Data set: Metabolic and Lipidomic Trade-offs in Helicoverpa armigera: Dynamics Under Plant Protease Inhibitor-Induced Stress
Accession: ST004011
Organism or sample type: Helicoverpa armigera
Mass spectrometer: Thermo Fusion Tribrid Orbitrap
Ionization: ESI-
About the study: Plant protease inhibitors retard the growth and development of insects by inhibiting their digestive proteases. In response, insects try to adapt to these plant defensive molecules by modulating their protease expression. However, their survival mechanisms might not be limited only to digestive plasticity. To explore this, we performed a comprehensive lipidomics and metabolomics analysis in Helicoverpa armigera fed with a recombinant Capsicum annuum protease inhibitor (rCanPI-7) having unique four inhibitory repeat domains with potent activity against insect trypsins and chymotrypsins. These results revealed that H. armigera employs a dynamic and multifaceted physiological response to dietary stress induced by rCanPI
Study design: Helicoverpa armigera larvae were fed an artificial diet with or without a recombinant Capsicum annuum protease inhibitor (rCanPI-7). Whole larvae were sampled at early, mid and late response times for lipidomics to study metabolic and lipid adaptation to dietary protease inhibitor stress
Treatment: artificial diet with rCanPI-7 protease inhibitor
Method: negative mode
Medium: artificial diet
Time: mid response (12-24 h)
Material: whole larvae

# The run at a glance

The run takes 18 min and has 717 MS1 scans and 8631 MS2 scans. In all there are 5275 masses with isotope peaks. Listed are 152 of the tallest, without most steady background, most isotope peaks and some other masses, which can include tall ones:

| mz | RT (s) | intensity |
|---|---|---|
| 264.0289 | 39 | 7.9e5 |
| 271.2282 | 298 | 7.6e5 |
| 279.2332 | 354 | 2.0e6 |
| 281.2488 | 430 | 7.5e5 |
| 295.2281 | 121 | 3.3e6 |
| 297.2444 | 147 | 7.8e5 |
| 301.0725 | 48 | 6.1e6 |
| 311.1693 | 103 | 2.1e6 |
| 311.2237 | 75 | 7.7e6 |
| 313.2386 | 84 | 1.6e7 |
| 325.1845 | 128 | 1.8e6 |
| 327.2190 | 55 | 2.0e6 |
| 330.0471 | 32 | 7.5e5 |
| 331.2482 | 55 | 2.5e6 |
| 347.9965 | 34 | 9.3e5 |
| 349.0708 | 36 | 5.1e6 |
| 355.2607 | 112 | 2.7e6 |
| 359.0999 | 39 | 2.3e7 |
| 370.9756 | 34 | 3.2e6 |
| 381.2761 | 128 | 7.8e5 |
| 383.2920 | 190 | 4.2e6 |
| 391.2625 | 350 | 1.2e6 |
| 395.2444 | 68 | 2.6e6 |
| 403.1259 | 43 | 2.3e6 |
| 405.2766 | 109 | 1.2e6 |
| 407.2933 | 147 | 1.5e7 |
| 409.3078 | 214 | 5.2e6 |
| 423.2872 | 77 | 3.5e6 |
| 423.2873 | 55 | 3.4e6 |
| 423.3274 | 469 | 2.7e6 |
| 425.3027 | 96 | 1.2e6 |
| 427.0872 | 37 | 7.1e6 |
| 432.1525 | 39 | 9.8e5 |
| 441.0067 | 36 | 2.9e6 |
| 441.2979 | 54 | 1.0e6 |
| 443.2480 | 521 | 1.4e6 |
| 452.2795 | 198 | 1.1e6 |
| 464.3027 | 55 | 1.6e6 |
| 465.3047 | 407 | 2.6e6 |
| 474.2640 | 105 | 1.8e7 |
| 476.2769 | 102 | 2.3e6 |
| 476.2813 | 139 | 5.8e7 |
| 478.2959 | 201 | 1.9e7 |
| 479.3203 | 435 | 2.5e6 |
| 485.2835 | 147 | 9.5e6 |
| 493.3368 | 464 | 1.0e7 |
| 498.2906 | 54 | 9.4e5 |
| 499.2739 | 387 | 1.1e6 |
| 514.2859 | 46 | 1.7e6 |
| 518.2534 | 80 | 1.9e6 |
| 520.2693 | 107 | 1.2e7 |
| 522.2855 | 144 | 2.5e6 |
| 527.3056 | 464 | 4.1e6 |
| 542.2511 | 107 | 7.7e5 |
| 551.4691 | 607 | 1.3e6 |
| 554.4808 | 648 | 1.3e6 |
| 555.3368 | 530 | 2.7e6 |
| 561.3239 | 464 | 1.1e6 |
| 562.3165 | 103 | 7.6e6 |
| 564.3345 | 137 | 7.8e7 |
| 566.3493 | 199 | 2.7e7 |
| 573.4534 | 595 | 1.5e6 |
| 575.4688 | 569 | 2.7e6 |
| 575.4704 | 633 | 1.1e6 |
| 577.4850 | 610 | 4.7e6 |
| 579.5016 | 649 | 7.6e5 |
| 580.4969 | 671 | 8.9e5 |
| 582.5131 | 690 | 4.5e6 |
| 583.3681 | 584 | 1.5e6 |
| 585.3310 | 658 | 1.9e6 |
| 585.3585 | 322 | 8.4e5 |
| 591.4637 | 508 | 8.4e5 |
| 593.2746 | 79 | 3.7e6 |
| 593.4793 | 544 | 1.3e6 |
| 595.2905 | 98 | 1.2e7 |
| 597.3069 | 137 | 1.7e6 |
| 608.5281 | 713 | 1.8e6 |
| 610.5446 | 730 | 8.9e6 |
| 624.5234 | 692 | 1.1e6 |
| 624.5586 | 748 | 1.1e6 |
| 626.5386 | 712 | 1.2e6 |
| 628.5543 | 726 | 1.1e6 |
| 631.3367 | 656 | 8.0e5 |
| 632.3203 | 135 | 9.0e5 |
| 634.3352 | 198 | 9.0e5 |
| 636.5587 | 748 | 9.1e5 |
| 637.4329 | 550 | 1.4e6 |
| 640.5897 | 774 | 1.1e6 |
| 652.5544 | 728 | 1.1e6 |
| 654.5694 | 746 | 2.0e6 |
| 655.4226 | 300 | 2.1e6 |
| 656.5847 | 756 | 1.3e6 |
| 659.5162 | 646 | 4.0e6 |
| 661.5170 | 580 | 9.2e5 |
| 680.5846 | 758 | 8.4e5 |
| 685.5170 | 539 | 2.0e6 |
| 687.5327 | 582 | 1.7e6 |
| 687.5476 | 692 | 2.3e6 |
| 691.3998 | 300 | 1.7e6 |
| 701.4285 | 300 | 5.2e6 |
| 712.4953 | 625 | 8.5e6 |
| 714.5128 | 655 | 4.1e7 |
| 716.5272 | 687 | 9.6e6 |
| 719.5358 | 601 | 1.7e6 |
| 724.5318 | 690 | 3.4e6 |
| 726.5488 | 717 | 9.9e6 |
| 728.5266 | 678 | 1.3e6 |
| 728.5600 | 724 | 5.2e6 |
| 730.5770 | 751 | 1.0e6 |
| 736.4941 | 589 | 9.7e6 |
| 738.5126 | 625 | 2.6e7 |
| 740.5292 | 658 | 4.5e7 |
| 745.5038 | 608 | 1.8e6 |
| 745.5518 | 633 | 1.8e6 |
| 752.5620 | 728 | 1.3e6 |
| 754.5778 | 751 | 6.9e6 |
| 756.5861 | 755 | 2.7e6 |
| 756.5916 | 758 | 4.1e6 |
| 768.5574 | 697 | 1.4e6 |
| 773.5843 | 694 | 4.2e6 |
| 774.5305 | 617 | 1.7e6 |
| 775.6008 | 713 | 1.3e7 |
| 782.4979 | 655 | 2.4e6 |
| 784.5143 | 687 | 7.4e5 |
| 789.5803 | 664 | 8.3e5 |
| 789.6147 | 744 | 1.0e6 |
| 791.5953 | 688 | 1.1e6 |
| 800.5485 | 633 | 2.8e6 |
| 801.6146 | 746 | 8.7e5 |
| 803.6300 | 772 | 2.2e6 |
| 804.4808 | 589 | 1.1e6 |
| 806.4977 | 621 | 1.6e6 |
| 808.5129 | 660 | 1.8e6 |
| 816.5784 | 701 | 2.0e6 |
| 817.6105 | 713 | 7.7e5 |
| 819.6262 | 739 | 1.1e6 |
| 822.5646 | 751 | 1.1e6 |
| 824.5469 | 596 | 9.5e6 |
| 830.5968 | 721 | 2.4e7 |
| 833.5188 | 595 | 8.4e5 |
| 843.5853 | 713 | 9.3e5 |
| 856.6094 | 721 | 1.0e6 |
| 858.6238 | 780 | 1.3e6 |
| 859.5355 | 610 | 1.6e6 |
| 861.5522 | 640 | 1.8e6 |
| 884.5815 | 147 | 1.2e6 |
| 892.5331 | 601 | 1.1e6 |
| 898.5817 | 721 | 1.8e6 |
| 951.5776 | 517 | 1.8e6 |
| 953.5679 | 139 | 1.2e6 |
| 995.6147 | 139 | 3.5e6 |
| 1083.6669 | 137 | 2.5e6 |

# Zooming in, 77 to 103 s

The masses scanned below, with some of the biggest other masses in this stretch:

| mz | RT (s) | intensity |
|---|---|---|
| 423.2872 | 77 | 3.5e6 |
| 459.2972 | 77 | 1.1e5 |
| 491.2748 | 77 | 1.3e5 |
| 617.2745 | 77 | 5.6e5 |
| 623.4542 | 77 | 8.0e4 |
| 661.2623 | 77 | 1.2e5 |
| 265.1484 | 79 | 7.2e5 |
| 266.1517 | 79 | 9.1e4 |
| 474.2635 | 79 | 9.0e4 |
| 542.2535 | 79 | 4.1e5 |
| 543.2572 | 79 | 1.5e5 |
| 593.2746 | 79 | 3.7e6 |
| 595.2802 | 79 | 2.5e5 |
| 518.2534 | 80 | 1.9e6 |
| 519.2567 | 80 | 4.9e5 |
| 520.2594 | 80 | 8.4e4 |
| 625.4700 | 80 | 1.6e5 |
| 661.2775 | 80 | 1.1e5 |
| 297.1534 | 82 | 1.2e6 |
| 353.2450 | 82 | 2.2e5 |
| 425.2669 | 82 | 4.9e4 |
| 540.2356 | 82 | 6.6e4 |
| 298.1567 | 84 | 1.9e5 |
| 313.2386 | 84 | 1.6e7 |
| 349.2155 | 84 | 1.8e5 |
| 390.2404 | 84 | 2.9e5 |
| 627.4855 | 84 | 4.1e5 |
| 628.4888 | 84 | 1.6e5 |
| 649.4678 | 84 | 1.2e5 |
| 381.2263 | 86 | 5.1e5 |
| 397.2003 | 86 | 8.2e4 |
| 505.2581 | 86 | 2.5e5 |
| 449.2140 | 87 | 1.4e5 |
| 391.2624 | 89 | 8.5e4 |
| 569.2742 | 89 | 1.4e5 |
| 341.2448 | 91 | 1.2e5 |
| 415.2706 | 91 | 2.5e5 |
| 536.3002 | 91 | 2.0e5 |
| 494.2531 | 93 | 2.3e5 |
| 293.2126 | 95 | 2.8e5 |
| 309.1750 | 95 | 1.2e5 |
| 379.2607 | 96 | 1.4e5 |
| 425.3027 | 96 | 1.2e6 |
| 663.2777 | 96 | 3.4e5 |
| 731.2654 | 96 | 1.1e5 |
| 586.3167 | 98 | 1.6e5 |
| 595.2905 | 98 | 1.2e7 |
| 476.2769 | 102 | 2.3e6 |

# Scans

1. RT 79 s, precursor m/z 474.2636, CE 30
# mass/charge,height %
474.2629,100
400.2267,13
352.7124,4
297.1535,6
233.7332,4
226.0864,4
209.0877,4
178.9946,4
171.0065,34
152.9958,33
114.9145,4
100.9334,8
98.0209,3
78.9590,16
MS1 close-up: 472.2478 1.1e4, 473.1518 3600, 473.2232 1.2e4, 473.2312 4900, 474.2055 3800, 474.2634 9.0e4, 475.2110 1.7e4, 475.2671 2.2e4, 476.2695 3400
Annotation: Tentative composition C23H41NO7P-. Estimated probability 0.78.
Peaks:
- 78.9590 O3P-
- 152.9958 C3H6O5P-
- 171.0065 C3H8O6P-
- 226.0864 C14H12NO2-
- 400.2267 C20H35NO5P- (loss of C3H6O2)
- 474.2629 precursor

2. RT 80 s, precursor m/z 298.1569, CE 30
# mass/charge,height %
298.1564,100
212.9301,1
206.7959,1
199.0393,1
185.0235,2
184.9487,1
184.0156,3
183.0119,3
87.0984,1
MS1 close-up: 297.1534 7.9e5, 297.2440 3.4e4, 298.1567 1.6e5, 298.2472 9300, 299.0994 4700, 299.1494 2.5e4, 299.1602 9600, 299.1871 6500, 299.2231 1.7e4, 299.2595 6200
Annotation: The ion is C16H25O3S-. The selected precursor is its M+1 isotope peak.

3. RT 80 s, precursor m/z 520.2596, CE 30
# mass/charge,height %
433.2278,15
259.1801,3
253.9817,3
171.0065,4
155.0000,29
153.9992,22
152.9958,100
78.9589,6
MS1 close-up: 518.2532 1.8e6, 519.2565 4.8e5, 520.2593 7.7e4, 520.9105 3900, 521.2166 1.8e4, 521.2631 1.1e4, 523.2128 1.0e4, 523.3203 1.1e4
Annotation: Probably LPS 18:3, C24H42NO9P, as [M-H]-. The selected precursor is its M+2 isotope peak. Estimated probability 0.71.

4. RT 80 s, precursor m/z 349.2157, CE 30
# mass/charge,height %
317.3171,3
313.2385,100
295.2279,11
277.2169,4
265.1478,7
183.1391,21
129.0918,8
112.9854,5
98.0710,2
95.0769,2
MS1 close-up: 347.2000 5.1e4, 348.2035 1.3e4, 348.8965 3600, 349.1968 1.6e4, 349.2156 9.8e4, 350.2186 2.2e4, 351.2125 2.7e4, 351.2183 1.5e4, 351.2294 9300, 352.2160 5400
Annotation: Tentatively the lipid FA 18:1;O2 (C18H34O4, [M+Cl]-). Estimated probability 0.65.
Peaks:
- 129.0918 C7H13O2-
- 183.1391 C11H19O2-
- 295.2279 C18H31O3-
- 313.2385 C18H33O4- (loss of HCl)

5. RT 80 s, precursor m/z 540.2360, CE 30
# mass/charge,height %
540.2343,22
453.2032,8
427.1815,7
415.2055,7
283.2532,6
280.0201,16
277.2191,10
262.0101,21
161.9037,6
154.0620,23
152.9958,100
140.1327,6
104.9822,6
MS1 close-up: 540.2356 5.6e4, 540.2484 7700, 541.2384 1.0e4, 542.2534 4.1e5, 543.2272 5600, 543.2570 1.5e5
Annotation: Probably LPS 18:3, C24H42NO9P, as [M+Na-2H]-. This ion alone may not settle the call. Estimated probability 0.89.
Peaks:
- 104.9822 C2HO5-
- 262.0101 C6H10NNaO7P-
- 280.0201 C6H12NNaO8P-
- 540.2343 precursor

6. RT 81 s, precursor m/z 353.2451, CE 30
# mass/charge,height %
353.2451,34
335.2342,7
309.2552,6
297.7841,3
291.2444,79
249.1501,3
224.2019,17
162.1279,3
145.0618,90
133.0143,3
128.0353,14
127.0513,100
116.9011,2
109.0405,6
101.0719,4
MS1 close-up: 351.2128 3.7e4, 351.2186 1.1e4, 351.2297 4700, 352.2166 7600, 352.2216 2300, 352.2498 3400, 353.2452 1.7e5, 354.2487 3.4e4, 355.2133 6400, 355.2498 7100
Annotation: Tentatively the lipid FA 14:1 amide of glutamine (C19H34N2O4, [M-H]-). Estimated probability 0.64.
Peaks:
- 101.0719 C4H9N2O-
- 109.0405 C5H5N2O-
- 127.0513 C5H7N2O2-
- 128.0353 C5H6NO3-
- 145.0618 C5H9N2O3-
- 224.2019 C14H26NO-
- 291.2444 C18H31N2O- (loss of CH2O3)
- 309.2552 C18H33N2O2- (loss of CO2)
- 335.2342 C19H31N2O3- (loss of H2O)
- 353.2451 precursor

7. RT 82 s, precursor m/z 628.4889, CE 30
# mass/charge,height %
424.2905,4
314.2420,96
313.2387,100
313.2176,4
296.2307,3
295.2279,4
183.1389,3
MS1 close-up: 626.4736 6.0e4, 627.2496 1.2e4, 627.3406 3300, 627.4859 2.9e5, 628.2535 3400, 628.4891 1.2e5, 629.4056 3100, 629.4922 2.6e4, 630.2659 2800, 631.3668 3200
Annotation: The ion is C36H67O8-. The selected precursor is its M+1 isotope peak. Estimated probability 0.97.

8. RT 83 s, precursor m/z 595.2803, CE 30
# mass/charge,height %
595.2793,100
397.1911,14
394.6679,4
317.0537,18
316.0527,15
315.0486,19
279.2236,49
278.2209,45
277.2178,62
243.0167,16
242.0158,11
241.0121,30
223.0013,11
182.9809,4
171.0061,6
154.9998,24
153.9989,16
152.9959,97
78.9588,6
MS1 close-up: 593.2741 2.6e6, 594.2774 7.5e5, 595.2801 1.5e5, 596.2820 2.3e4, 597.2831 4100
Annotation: Probably LPI 18:3, C27H47O12P, as [M-H]-. The selected precursor is its M+2 isotope peak. Estimated probability 0.73.

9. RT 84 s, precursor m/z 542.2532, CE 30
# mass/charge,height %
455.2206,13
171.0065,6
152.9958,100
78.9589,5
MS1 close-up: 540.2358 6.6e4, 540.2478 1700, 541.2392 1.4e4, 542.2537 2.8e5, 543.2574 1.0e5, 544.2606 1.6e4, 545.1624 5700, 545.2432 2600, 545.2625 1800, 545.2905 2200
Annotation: Tentatively the lipid LPS 20:5 (C26H42NO9P, [M-H]-). Estimated probability 0.51.
Peaks:
- 78.9589 O3P-
- 152.9958 C3H6O5P-
- 171.0065 C3H8O6P-
- 455.2206 C23H36O7P- (loss of C3H5NO2)

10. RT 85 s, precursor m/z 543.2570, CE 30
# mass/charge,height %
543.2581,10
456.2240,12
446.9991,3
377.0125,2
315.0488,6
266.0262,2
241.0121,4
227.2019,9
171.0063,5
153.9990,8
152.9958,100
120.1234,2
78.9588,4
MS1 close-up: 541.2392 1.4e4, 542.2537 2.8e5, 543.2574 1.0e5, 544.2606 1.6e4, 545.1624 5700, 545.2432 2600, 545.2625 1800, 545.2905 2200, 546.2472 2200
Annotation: Probably LPS 20:5, C26H42NO9P, as [M-H]-. The selected precursor is its M+1 isotope peak. Estimated probability 0.78.

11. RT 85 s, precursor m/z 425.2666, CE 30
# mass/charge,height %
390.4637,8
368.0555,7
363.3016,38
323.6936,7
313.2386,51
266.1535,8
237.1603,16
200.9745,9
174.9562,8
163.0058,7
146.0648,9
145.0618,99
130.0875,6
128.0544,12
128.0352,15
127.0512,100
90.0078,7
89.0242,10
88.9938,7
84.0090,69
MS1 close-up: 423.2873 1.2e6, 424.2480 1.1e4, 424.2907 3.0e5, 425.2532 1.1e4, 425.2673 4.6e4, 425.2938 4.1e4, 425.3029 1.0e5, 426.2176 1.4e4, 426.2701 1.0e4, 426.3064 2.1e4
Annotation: Tentative composition C22H37N2O6-. Estimated probability 0.51. The spectrum may be mixed.
Peaks:
- 84.0090 C3H2NO2-
- 89.0242 C3H5O3-
- 127.0512 C5H7N2O2-
- 128.0352 C5H6NO3-
- 130.0875 C6H12NO2-
- 145.0618 C5H9N2O3-
- 237.1603 C13H21N2O2-
- 313.2386 C18H33O4-

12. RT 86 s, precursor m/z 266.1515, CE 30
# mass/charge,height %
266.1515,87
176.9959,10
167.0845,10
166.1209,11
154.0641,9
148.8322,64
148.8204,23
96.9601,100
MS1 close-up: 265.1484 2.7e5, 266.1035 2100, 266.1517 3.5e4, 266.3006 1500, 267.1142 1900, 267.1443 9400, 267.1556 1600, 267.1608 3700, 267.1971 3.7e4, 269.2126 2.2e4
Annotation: The ion is C12H25O4S-. The selected precursor is its M+1 isotope peak.

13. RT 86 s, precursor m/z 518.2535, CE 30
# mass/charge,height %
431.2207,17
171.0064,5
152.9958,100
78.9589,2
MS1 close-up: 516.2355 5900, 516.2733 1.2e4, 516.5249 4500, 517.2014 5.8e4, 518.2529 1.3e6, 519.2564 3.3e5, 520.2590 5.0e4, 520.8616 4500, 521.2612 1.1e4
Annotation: Appears at about the same time as scan 5, and together they fit one molecule, C24H42NO9P, as [M+Na-2H]- there and [M-H]- here. Lipid LPS 18:3 (C24H42NO9P, [M-H]-); chains and positions are not fixed. Estimated probability 0.96.
Peaks:
- 152.9958 C3H6O5P-
- 171.0064 C3H8O6P-
- 431.2207 C21H36O7P- (loss of C3H5NO2)

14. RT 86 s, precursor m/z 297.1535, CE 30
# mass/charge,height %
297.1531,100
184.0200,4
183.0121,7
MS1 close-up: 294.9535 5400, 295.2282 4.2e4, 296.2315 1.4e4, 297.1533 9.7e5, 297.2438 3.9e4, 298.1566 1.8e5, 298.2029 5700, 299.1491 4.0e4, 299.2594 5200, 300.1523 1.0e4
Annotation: Likely formula C16H26O3S ([M-H]-, ion C16H25O3S-). Estimated probability 1.00.
Peaks:
- 183.0121 C8H7O3S-
- 184.0200 C8H8O3S-•
- 297.1531 precursor
Structure candidates for C16H26O3S [M-H]-, most likely first:
- 18% 4-decan-2-ylbenzenesulfonic acid, CCCCCCCCC(C)c1ccc(S(=O)(=O)O)cc1
- 7% 4-decan-3-ylbenzenesulfonic acid, CCCCCCCC(CC)c1ccc(S(=O)(=O)O)cc1
- 5% C10-LAS, CCCCCCC(CCC)c1ccc(S(=O)(=O)O)cc1
- 3% 4-decan-5-ylbenzenesulfonic acid, CCCCCC(CCCC)c1ccc(S(=O)(=O)O)cc1
- 67% something else

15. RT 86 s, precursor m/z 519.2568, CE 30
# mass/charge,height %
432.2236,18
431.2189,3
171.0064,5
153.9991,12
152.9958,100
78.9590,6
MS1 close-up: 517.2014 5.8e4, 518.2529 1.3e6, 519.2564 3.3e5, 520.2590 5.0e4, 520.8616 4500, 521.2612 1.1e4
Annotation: Probably LPS 18:3, C24H42NO9P, as [M-H]-. The selected precursor is its M+1 isotope peak. Estimated probability 0.89.

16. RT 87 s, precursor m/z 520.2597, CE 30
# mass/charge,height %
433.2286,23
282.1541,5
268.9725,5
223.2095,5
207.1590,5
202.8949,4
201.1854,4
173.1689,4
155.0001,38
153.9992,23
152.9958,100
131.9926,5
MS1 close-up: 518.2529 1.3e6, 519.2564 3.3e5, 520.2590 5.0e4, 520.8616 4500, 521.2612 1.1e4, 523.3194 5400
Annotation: Probably LPS 18:3, C24H42NO9P, as [M-H]-. The selected precursor is its M+2 isotope peak. Estimated probability 0.80.

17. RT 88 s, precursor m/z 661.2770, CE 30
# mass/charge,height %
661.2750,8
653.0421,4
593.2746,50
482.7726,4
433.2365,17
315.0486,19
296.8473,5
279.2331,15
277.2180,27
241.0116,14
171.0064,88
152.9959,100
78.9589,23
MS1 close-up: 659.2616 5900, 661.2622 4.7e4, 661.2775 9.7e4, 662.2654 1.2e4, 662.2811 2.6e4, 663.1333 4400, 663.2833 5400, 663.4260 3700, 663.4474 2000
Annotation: Ranked ion formulas (unconfirmed): C34H46O11P-, score 0.40.

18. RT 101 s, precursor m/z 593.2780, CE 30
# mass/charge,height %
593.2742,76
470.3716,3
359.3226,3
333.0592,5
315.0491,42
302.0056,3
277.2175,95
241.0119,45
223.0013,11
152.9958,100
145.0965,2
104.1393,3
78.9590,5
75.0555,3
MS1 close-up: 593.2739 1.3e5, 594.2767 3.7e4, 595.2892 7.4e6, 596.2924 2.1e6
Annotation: Tentatively the lipid LPI 18:3 (C27H47O12P, [M-H]-). Estimated probability 0.50.
Peaks:
- 78.9590 O3P-
- 152.9958 C3H6O5P-
- 223.0013 C6H8O7P-
- 241.0119 C6H10O8P-
- 277.2175 C18H29O2-
- 315.0491 C9H16O10P-
- 333.0592 C9H18O11P-
- 593.2742 precursor

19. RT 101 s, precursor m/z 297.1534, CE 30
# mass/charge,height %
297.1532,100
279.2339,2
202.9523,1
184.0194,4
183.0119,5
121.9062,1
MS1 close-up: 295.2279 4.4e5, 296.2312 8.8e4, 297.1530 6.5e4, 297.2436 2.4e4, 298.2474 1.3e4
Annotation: Tentative composition C16H25O3S-. Estimated probability 0.67. Class: Benzene and substituted derivatives.
Peaks:
- 183.0119 C8H7O3S-
- 184.0194 C8H8O3S-•
- 297.1532 precursor
Structure candidates for C16H26O3S [M-H]-, most likely first:
- 26% 4-decylbenzenesulfonic acid, CCCCCCCCCCc1ccc(S(=O)(=O)O)cc1
- 6% 4-decan-2-ylbenzenesulfonic acid, CCCCCCCCC(C)c1ccc(S(=O)(=O)O)cc1
- 5% 4-decan-3-ylbenzenesulfonic acid, CCCCCCCC(CC)c1ccc(S(=O)(=O)O)cc1
- 63% something else

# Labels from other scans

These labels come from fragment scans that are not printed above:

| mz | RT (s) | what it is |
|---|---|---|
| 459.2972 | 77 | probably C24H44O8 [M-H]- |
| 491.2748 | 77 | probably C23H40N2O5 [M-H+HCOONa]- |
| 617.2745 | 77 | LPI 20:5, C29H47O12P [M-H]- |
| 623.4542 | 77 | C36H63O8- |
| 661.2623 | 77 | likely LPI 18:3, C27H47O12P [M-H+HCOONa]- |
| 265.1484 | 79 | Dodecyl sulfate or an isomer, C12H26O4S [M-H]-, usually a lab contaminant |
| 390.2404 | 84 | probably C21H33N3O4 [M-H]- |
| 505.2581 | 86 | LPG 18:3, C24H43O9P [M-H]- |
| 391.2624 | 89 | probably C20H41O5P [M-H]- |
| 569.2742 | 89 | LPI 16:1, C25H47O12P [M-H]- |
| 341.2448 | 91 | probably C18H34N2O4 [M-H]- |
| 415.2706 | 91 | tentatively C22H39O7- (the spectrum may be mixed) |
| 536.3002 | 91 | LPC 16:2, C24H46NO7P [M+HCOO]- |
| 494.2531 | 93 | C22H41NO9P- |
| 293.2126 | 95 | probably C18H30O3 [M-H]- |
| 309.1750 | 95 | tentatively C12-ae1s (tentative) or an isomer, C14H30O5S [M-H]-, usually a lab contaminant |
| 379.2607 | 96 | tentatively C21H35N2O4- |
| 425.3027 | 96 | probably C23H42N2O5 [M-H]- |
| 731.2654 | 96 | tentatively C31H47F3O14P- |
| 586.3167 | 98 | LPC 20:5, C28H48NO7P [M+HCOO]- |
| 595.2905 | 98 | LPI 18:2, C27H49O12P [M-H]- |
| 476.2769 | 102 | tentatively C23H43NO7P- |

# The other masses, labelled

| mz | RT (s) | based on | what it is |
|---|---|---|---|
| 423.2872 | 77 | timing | probably [M-H]- of the molecule that gives 491.2748 (C23H40N2O5) |
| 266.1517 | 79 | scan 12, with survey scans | probably an isotope peak of 265.1484 |
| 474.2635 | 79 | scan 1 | tentatively C23H41NO7P- |
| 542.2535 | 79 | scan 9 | tentatively LPS 20:5, C26H42NO9P [M-H]- |
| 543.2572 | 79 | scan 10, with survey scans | probably an isotope peak of 542.2535 |
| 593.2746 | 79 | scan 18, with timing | probably [M-H]- of the molecule that gives 661.2623 (likely LPI 18:3) |
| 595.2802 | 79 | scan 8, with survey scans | probably an isotope peak of 593.2746 |
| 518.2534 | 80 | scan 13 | LPS 18:3, C24H42NO9P [M-H]- |
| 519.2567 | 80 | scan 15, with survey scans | probably an isotope peak of 518.2534 |
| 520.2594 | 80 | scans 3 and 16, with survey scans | probably an isotope peak of 518.2534 |
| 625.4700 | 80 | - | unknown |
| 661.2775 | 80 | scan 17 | unknown |
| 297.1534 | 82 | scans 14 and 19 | probably C16H26O3S [M-H]- |
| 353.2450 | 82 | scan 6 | tentatively FA 14:1 amide of glutamine, C19H34N2O4 [M-H]- |
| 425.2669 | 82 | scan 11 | tentatively C22H37N2O6- (the spectrum may be mixed) |
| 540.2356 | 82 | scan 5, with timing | probably [M+Na-2H]- of the molecule that gives 518.2534 (LPS 18:3) |
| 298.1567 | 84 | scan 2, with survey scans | probably an isotope peak of 297.1534 |
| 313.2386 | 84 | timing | probably [M-H]- of the molecule that gives 349.2155 (tentatively FA 18:1;O2) |
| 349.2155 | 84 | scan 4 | tentatively FA 18:1;O2, C18H34O4 [M+Cl]- |
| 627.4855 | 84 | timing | probably [2M-H]- of the molecule that gives 349.2155 (tentatively FA 18:1;O2) |
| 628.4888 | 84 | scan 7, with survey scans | probably an isotope peak of 627.4855 |
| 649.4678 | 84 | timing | probably [2M+Na-2H]- of the molecule that gives 349.2155 (tentatively FA 18:1;O2) |
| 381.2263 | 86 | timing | probably [M-H+HCOONa]- of the molecule that gives 349.2155 (tentatively FA 18:1;O2) |
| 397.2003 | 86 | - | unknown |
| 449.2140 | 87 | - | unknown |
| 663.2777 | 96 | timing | probably [M-H+HCOONa]- of the molecule that gives 595.2905 (LPI 18:2) |

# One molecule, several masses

- At 77 s, 2 masses probably come from one molecule, likely LPI 18:3 (C27H47O12P): 661.2623 [M-H+HCOONa]- and 593.2746 [M-H]-.
- At 77 s, 2 masses probably come from one molecule, C23H40N2O5: 491.2748 [M-H+HCOONa]- and 423.2872 [M-H]-.
- At 80 s, 2 masses probably come from one molecule, LPS 18:3 (C24H42NO9P): 518.2534 [M-H]- and 540.2356 [M+Na-2H]-.
- At 84 s, 5 masses probably come from one molecule, tentatively FA 18:1;O2 (C18H34O4): 349.2155 [M+Cl]-, 313.2386 [M-H]-, 381.2263 [M-H+HCOONa]-, 627.4855 [2M-H]- and 649.4678 [2M+Na-2H]-.
- At 98 s, 2 masses probably come from one molecule, LPI 18:2 (C27H49O12P): 595.2905 [M-H]- and 663.2777 [M-H+HCOONa]-.